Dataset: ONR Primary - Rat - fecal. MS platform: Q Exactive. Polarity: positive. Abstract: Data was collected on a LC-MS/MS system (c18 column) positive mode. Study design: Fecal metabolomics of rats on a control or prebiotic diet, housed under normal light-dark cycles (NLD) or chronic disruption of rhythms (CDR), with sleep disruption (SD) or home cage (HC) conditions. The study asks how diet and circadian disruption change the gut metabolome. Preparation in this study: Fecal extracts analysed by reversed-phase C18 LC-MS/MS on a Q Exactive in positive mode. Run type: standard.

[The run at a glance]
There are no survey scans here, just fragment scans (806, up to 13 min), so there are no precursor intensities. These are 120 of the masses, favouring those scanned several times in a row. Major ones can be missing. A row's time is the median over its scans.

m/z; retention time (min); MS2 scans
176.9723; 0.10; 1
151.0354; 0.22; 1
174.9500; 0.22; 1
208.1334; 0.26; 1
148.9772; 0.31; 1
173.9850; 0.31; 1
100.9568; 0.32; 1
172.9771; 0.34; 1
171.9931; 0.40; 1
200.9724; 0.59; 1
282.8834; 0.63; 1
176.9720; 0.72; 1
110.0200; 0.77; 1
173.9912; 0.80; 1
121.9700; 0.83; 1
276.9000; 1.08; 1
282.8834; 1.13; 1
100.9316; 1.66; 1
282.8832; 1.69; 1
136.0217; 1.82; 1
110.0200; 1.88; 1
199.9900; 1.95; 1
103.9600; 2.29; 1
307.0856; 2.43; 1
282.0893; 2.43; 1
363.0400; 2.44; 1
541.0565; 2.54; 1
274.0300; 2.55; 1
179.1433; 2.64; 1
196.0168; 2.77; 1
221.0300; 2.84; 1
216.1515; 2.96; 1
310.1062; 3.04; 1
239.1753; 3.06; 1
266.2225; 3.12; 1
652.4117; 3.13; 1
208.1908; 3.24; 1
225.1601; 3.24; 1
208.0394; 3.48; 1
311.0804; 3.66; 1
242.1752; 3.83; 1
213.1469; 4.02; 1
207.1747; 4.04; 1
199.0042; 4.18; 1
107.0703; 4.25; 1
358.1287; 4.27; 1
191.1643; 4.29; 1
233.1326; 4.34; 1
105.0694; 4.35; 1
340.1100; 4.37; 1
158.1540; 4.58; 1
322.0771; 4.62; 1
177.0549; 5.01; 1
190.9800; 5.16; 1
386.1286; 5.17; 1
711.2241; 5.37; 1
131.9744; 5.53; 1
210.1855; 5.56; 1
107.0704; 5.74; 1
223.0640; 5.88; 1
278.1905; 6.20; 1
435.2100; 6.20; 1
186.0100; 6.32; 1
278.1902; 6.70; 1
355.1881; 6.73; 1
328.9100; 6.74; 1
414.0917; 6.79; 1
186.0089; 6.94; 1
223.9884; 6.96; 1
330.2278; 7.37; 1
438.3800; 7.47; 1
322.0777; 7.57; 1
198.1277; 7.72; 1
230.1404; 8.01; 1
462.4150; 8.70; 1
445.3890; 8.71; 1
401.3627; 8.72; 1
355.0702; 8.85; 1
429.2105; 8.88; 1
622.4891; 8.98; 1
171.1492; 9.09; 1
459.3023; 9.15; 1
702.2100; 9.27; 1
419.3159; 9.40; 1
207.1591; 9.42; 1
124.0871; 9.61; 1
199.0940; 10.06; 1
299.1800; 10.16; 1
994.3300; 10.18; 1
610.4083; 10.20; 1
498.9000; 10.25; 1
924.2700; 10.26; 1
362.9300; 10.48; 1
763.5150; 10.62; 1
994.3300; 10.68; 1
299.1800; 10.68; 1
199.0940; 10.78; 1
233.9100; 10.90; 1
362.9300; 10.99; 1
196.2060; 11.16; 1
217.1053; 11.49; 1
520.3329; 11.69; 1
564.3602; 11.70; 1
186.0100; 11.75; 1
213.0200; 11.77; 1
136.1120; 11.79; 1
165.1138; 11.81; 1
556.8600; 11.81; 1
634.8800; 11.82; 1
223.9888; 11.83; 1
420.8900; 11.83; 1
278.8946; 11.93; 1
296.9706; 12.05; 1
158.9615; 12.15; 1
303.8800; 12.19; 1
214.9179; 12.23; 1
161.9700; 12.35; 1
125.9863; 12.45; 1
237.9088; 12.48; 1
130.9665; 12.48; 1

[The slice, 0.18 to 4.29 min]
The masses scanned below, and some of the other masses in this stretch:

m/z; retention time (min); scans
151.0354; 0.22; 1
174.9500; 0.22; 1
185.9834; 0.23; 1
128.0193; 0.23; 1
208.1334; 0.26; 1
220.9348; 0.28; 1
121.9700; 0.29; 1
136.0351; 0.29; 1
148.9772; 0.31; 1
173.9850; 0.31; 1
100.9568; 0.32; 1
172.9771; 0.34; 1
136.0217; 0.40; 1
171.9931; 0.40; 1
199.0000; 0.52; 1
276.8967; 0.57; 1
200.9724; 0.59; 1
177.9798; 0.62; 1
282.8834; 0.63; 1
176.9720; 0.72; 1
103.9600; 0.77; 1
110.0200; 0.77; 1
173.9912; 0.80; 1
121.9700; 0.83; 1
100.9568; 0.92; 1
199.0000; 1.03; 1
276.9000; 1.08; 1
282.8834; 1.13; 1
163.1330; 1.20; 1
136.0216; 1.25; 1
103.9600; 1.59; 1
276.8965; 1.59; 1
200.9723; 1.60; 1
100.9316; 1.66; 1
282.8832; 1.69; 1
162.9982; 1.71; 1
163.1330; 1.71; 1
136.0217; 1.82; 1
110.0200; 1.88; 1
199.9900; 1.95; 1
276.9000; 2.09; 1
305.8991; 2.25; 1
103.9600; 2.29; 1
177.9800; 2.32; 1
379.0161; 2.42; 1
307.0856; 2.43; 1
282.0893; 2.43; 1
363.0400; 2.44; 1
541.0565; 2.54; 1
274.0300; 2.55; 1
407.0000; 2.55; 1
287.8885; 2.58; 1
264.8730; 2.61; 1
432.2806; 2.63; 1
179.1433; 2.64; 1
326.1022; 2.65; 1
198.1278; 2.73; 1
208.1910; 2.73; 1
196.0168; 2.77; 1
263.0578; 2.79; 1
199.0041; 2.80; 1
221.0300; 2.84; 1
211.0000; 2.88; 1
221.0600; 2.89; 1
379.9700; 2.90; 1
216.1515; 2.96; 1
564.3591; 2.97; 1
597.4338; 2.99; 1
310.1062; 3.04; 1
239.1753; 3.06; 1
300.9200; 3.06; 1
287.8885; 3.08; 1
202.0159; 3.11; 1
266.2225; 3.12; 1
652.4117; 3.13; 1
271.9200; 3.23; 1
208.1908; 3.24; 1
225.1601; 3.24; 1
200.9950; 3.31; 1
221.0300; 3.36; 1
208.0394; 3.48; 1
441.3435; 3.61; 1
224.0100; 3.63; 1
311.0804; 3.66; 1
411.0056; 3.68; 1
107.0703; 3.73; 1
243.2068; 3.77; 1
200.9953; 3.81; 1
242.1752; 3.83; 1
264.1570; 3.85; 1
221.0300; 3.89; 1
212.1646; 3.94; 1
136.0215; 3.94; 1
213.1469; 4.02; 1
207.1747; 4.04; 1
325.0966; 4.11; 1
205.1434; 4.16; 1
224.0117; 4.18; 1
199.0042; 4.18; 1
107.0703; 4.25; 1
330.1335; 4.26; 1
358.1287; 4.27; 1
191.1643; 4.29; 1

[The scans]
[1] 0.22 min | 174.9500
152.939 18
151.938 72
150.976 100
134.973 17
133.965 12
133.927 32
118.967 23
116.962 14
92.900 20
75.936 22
Likely inorganic or metal-containing ion.

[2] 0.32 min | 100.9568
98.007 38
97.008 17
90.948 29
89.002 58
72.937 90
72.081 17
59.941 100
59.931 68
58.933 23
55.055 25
Likely inorganic or metal-containing ion.

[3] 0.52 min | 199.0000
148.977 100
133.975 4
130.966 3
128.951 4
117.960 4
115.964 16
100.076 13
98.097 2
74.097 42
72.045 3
Likely inorganic or metal-containing ion.

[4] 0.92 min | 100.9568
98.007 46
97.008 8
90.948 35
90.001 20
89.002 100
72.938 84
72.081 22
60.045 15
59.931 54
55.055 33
No formula scored well. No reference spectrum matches.

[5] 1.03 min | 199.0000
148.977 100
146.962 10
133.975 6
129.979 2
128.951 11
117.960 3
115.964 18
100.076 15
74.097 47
Likely inorganic or metal-containing ion.

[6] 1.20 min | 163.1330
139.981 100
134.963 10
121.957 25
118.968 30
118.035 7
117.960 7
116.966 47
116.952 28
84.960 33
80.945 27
Ion formula probably C8H19O3+. Some main peaks are unassigned, so the spectrum may be mixed.

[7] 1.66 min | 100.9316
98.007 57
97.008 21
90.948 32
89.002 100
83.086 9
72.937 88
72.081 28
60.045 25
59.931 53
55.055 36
Likely iron adduct ion: FeCHO2+.

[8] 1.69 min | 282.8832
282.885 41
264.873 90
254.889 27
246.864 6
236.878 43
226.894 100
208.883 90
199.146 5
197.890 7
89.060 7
Likely inorganic or metal-containing ion.

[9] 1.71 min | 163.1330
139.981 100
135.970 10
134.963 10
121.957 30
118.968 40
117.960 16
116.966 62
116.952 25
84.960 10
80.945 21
Ion formula probably C8H19O3+. Some main peaks are unassigned, so the spectrum may be mixed.

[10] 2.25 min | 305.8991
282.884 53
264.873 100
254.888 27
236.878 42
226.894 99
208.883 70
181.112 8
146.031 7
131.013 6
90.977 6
Likely inorganic or metal-containing ion.

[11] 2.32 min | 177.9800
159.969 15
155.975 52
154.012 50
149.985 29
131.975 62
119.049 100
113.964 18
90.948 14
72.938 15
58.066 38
Likely inorganic or metal-containing ion.

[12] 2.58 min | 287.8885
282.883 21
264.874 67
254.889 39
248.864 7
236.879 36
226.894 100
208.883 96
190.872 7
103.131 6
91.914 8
Likely inorganic or metal-containing ion.

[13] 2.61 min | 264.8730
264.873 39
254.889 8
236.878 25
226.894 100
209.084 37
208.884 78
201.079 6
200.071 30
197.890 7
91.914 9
Likely inorganic or metal-containing ion.

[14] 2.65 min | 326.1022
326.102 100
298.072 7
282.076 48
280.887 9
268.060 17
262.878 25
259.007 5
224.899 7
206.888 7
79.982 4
The ion is C18H16NO5+. A better scan would help confirm this.
Annotated peaks: 326.102 C18H16NO5+ (precursor); 298.072 C16H12NO5+ (loss of C2H4); 282.076 C16H12NO4+ (loss of C2H4O); 268.060 C15H10NO4+ (loss of C3H6O)

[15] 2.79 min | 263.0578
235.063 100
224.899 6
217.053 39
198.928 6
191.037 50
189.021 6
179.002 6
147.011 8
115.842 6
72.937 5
Likely iron adduct ion: FeC9H19O5+.

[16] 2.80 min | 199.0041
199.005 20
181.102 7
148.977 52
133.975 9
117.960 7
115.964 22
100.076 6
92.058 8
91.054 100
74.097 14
Likely inorganic or metal-containing ion.

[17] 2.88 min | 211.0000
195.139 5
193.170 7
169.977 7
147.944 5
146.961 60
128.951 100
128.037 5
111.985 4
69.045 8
Likely inorganic or metal-containing ion.

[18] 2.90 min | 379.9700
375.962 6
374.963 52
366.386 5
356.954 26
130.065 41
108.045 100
No formula scored well. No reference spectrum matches.

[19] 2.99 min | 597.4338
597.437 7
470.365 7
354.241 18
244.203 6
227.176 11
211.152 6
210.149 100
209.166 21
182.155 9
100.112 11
C30H57N6O6+; most likely C30H56N6O6 as [M+H]+. No structure assigned. Likely class: Fatty Acyls.
Possible structures for C30H56N6O6 [M+H]+ (probability): NC(=O)CCCCC(=O)NCCCCCCNC(=O)CCCCC(=O)NCCCCCCNC(=O)CCCCC(N)=O (in silico) 0.14; something else 0.86
Annotated peaks: 597.437 C30H57N6O6+ (precursor); 227.176 C12H23N2O2+; 210.149 C12H20NO2+; 209.166 C12H21N2O+; 182.155 C11H20NO+; 100.112 C6H14N+

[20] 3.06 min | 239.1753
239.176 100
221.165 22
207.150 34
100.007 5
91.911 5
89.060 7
The ion is C13H23N2O2+.
Annotated peaks: 239.176 C13H23N2O2+ (precursor); 221.165 C13H21N2O+ (loss of H2O); 207.150 C12H19N2O+ (loss of CH4O)

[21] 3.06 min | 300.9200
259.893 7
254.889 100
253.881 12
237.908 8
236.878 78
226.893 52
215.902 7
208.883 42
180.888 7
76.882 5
Likely inorganic or metal-containing ion.

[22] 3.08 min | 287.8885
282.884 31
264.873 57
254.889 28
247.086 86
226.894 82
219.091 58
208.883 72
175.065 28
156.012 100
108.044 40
No formula scored well. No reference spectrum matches.

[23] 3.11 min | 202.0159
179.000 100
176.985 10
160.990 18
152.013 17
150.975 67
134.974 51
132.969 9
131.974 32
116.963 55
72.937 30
Likely inorganic or metal-containing ion.

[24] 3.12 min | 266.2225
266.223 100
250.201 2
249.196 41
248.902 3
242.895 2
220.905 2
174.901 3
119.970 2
C15H28N3O+; most likely C15H27N3O as [M+H]+. No structure assigned.
Annotated peaks: 266.223 C15H28N3O+ (precursor); 249.196 C15H25N2O+ (loss of NH3)

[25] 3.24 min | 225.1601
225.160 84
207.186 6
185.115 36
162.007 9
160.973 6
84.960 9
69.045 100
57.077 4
Ion formula probably C12H21N2O2+.
Annotated peaks: 225.160 C12H21N2O2+ (precursor); 69.045 C3H5N2+

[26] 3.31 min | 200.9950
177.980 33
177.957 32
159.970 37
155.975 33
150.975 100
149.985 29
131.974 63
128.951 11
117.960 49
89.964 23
Likely inorganic or metal-containing ion.

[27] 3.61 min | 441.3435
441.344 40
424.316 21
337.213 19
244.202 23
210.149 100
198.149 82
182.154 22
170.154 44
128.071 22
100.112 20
C23H45N4O4+; most likely C23H44N4O4 as [M+H]+. No structure assigned.
Annotated peaks: 441.344 C23H45N4O4+ (precursor); 424.316 C23H42N3O4+ (loss of NH3); 244.202 C12H26N3O2+; 210.149 C12H20NO2+; 198.149 C11H20NO2+; 182.154 C11H20NO+; 170.154 C10H20NO+; 128.071 C6H10NO2+; 100.112 C6H14N+

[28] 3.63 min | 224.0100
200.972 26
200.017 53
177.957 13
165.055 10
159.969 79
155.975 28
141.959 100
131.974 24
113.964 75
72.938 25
Likely inorganic or metal-containing ion.

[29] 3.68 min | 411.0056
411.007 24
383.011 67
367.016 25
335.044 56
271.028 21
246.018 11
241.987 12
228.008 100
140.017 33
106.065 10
Precursor loses CO to 383.011, CO2 to 367.016. No formula scored well. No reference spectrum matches.

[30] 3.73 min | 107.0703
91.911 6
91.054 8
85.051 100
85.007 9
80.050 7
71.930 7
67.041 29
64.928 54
No formula scored well. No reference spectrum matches.

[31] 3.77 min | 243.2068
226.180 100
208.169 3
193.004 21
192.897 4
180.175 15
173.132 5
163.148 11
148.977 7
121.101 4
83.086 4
C13H27N2O2+; most likely C13H26N2O2 as [M+H]+. No structure assigned. Likely class: Fatty Acyls.
Possible structures for C13H26N2O2 [M+H]+ (probability): tridecanediamide, NC(=O)CCCCCCCCCCCC(N)=O 0.39; something else 0.61
Annotated peaks: 226.180 C13H24NO2+ (loss of NH3); 180.175 C12H22N+ (loss of CH5NO2); 163.148 C12H19+; 121.101 C9H13+; 83.086 C6H11+

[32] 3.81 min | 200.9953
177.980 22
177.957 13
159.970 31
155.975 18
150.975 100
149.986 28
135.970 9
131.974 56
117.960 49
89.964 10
Likely inorganic or metal-containing ion.

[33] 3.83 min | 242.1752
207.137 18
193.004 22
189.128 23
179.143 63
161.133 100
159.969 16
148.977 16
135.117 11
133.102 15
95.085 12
C13H24NO3+; most likely C13H20O3 as [M+NH4]+. No structure assigned.
Annotated peaks: 207.137 C13H19O2+ (loss of H2O + NH3); 189.128 C13H17O+ (loss of 2 H2O + NH3); 179.143 C12H19O+ (loss of CH5NO2); 161.133 C12H17+; 135.117 C10H15+; 133.102 C10H13+; 95.085 C7H11+

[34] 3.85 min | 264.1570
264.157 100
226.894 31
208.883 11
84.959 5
The ion is C13H23NNaO3+. Another ion of the same compound would help confirm this.

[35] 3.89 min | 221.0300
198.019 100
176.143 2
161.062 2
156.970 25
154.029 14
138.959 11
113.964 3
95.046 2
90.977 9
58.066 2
Likely inorganic or metal-containing ion.

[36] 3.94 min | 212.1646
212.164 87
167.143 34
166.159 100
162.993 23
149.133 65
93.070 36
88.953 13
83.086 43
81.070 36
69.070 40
The ion is C12H22NO2+.
Annotated peaks: 212.164 C12H22NO2+ (precursor); 167.143 C11H19O+ (loss of CH3NO); 166.159 C11H20N+ (loss of CH2O2); 149.133 C11H17+ (loss of CH5NO2); 93.070 C7H9+; 83.086 C6H11+; 81.070 C6H9+; 69.070 C5H9+

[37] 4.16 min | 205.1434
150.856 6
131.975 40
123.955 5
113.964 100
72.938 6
Likely inorganic or metal-containing ion.

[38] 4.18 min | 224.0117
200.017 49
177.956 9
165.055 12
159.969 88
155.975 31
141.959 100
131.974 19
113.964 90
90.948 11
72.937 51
Likely inorganic or metal-containing ion.

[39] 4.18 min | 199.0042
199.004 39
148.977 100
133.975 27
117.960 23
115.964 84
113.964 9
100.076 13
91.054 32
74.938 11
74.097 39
Likely inorganic or metal-containing ion.

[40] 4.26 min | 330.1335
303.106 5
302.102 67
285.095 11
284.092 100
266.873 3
C18H20NO5+; most likely C18H19NO5 as [M+H]+. No structure assigned.
Annotated peaks: 302.102 C16H16NO5+ (loss of C2H4); 284.092 C16H14NO4+ (loss of C2H6O)

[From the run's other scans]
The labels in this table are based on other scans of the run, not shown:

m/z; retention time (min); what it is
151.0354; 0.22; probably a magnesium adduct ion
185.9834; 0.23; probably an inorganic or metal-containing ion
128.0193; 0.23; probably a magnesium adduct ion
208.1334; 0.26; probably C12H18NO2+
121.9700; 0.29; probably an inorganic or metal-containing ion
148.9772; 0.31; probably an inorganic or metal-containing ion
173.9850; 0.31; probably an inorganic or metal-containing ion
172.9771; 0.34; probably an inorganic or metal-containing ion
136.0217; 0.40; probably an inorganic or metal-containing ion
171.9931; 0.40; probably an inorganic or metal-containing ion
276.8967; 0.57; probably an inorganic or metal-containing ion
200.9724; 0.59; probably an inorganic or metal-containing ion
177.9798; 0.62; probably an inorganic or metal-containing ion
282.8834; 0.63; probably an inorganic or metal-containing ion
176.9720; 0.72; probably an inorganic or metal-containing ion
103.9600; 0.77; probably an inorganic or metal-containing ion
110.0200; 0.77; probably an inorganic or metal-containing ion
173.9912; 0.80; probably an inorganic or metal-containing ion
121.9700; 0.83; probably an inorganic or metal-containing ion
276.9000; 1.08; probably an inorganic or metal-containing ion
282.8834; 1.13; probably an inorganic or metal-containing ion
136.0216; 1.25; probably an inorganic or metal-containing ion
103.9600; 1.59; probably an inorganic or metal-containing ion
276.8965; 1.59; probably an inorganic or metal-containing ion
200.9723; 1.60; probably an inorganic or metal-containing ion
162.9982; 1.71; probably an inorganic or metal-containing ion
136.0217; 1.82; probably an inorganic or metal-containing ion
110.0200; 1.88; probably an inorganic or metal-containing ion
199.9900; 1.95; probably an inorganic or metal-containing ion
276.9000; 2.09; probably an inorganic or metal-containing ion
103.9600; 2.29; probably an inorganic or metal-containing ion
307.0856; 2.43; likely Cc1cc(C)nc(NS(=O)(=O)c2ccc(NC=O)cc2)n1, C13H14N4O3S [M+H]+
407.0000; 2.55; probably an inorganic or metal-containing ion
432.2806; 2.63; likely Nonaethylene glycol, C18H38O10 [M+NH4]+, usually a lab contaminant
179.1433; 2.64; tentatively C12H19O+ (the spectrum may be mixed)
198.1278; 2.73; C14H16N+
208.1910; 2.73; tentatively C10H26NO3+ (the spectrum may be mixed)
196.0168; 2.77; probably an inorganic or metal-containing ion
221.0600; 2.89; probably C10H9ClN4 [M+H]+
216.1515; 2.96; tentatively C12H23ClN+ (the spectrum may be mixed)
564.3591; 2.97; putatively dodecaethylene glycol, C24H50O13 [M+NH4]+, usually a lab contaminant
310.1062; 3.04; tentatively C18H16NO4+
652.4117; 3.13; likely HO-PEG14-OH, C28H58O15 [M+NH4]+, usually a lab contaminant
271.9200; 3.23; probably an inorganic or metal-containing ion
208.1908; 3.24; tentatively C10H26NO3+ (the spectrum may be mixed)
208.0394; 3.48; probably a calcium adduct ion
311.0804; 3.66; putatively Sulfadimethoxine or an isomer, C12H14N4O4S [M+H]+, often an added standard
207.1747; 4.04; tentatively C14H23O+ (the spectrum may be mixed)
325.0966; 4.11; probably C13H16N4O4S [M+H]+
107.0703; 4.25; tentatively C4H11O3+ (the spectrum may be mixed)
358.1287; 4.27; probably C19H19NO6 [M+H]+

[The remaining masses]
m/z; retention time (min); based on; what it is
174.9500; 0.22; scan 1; probably an inorganic or metal-containing ion
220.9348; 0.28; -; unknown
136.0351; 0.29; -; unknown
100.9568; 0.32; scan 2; probably an inorganic or metal-containing ion
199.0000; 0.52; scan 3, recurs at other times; probably an inorganic or metal-containing ion (perhaps background, or a peak's tail)
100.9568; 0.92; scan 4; unknown
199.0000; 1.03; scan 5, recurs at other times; probably an inorganic or metal-containing ion (perhaps background, or a peak's tail)
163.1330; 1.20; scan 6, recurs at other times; tentatively C8H19O3+ (the spectrum may be mixed) (perhaps background, or a peak's tail)
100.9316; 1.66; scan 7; probably an iron adduct ion
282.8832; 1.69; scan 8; probably an inorganic or metal-containing ion
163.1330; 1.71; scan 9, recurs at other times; tentatively C8H19O3+ (the spectrum may be mixed) (perhaps background, or a peak's tail)
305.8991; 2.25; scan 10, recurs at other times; probably an inorganic or metal-containing ion (perhaps background, or a peak's tail)
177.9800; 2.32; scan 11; probably an inorganic or metal-containing ion
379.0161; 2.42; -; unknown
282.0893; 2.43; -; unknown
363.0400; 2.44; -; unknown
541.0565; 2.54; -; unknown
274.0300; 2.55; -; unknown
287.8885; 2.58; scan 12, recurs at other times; probably an inorganic or metal-containing ion (perhaps background, or a peak's tail)
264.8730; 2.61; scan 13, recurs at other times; probably an inorganic or metal-containing ion (perhaps background, or a peak's tail)
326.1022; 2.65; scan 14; probably C18H16NO5+
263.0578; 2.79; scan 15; probably an iron adduct ion
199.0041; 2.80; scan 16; probably an inorganic or metal-containing ion
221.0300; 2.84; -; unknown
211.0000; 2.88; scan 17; probably an inorganic or metal-containing ion
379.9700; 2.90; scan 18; unknown
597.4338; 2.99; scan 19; probably C30H56N6O6 [M+H]+
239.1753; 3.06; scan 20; C13H23N2O2+
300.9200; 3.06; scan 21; probably an inorganic or metal-containing ion
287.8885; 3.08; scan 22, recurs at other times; unknown (perhaps background, or a peak's tail)
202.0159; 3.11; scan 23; probably an inorganic or metal-containing ion
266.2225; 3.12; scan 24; probably C15H27N3O [M+H]+
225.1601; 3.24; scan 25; tentatively C12H21N2O2+
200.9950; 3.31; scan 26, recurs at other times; probably an inorganic or metal-containing ion (perhaps background, or a peak's tail)
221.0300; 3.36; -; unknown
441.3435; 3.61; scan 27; probably C23H44N4O4 [M+H]+
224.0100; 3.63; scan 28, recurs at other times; probably an inorganic or metal-containing ion (perhaps background, or a peak's tail)
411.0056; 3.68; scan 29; unknown
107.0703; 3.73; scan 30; unknown
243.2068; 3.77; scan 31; probably C13H26N2O2 [M+H]+
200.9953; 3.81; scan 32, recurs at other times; probably an inorganic or metal-containing ion (perhaps background, or a peak's tail)
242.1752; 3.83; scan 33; probably C13H20O3 [M+NH4]+
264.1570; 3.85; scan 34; probably C13H23NNaO3+
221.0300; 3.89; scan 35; probably an inorganic or metal-containing ion
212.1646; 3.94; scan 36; C12H22NO2+
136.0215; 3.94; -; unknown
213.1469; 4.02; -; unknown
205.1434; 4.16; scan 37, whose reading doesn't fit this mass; unknown
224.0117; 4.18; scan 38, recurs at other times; probably an inorganic or metal-containing ion (perhaps background, or a peak's tail)
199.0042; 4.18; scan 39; probably an inorganic or metal-containing ion
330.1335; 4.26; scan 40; probably C18H19NO5 [M+H]+
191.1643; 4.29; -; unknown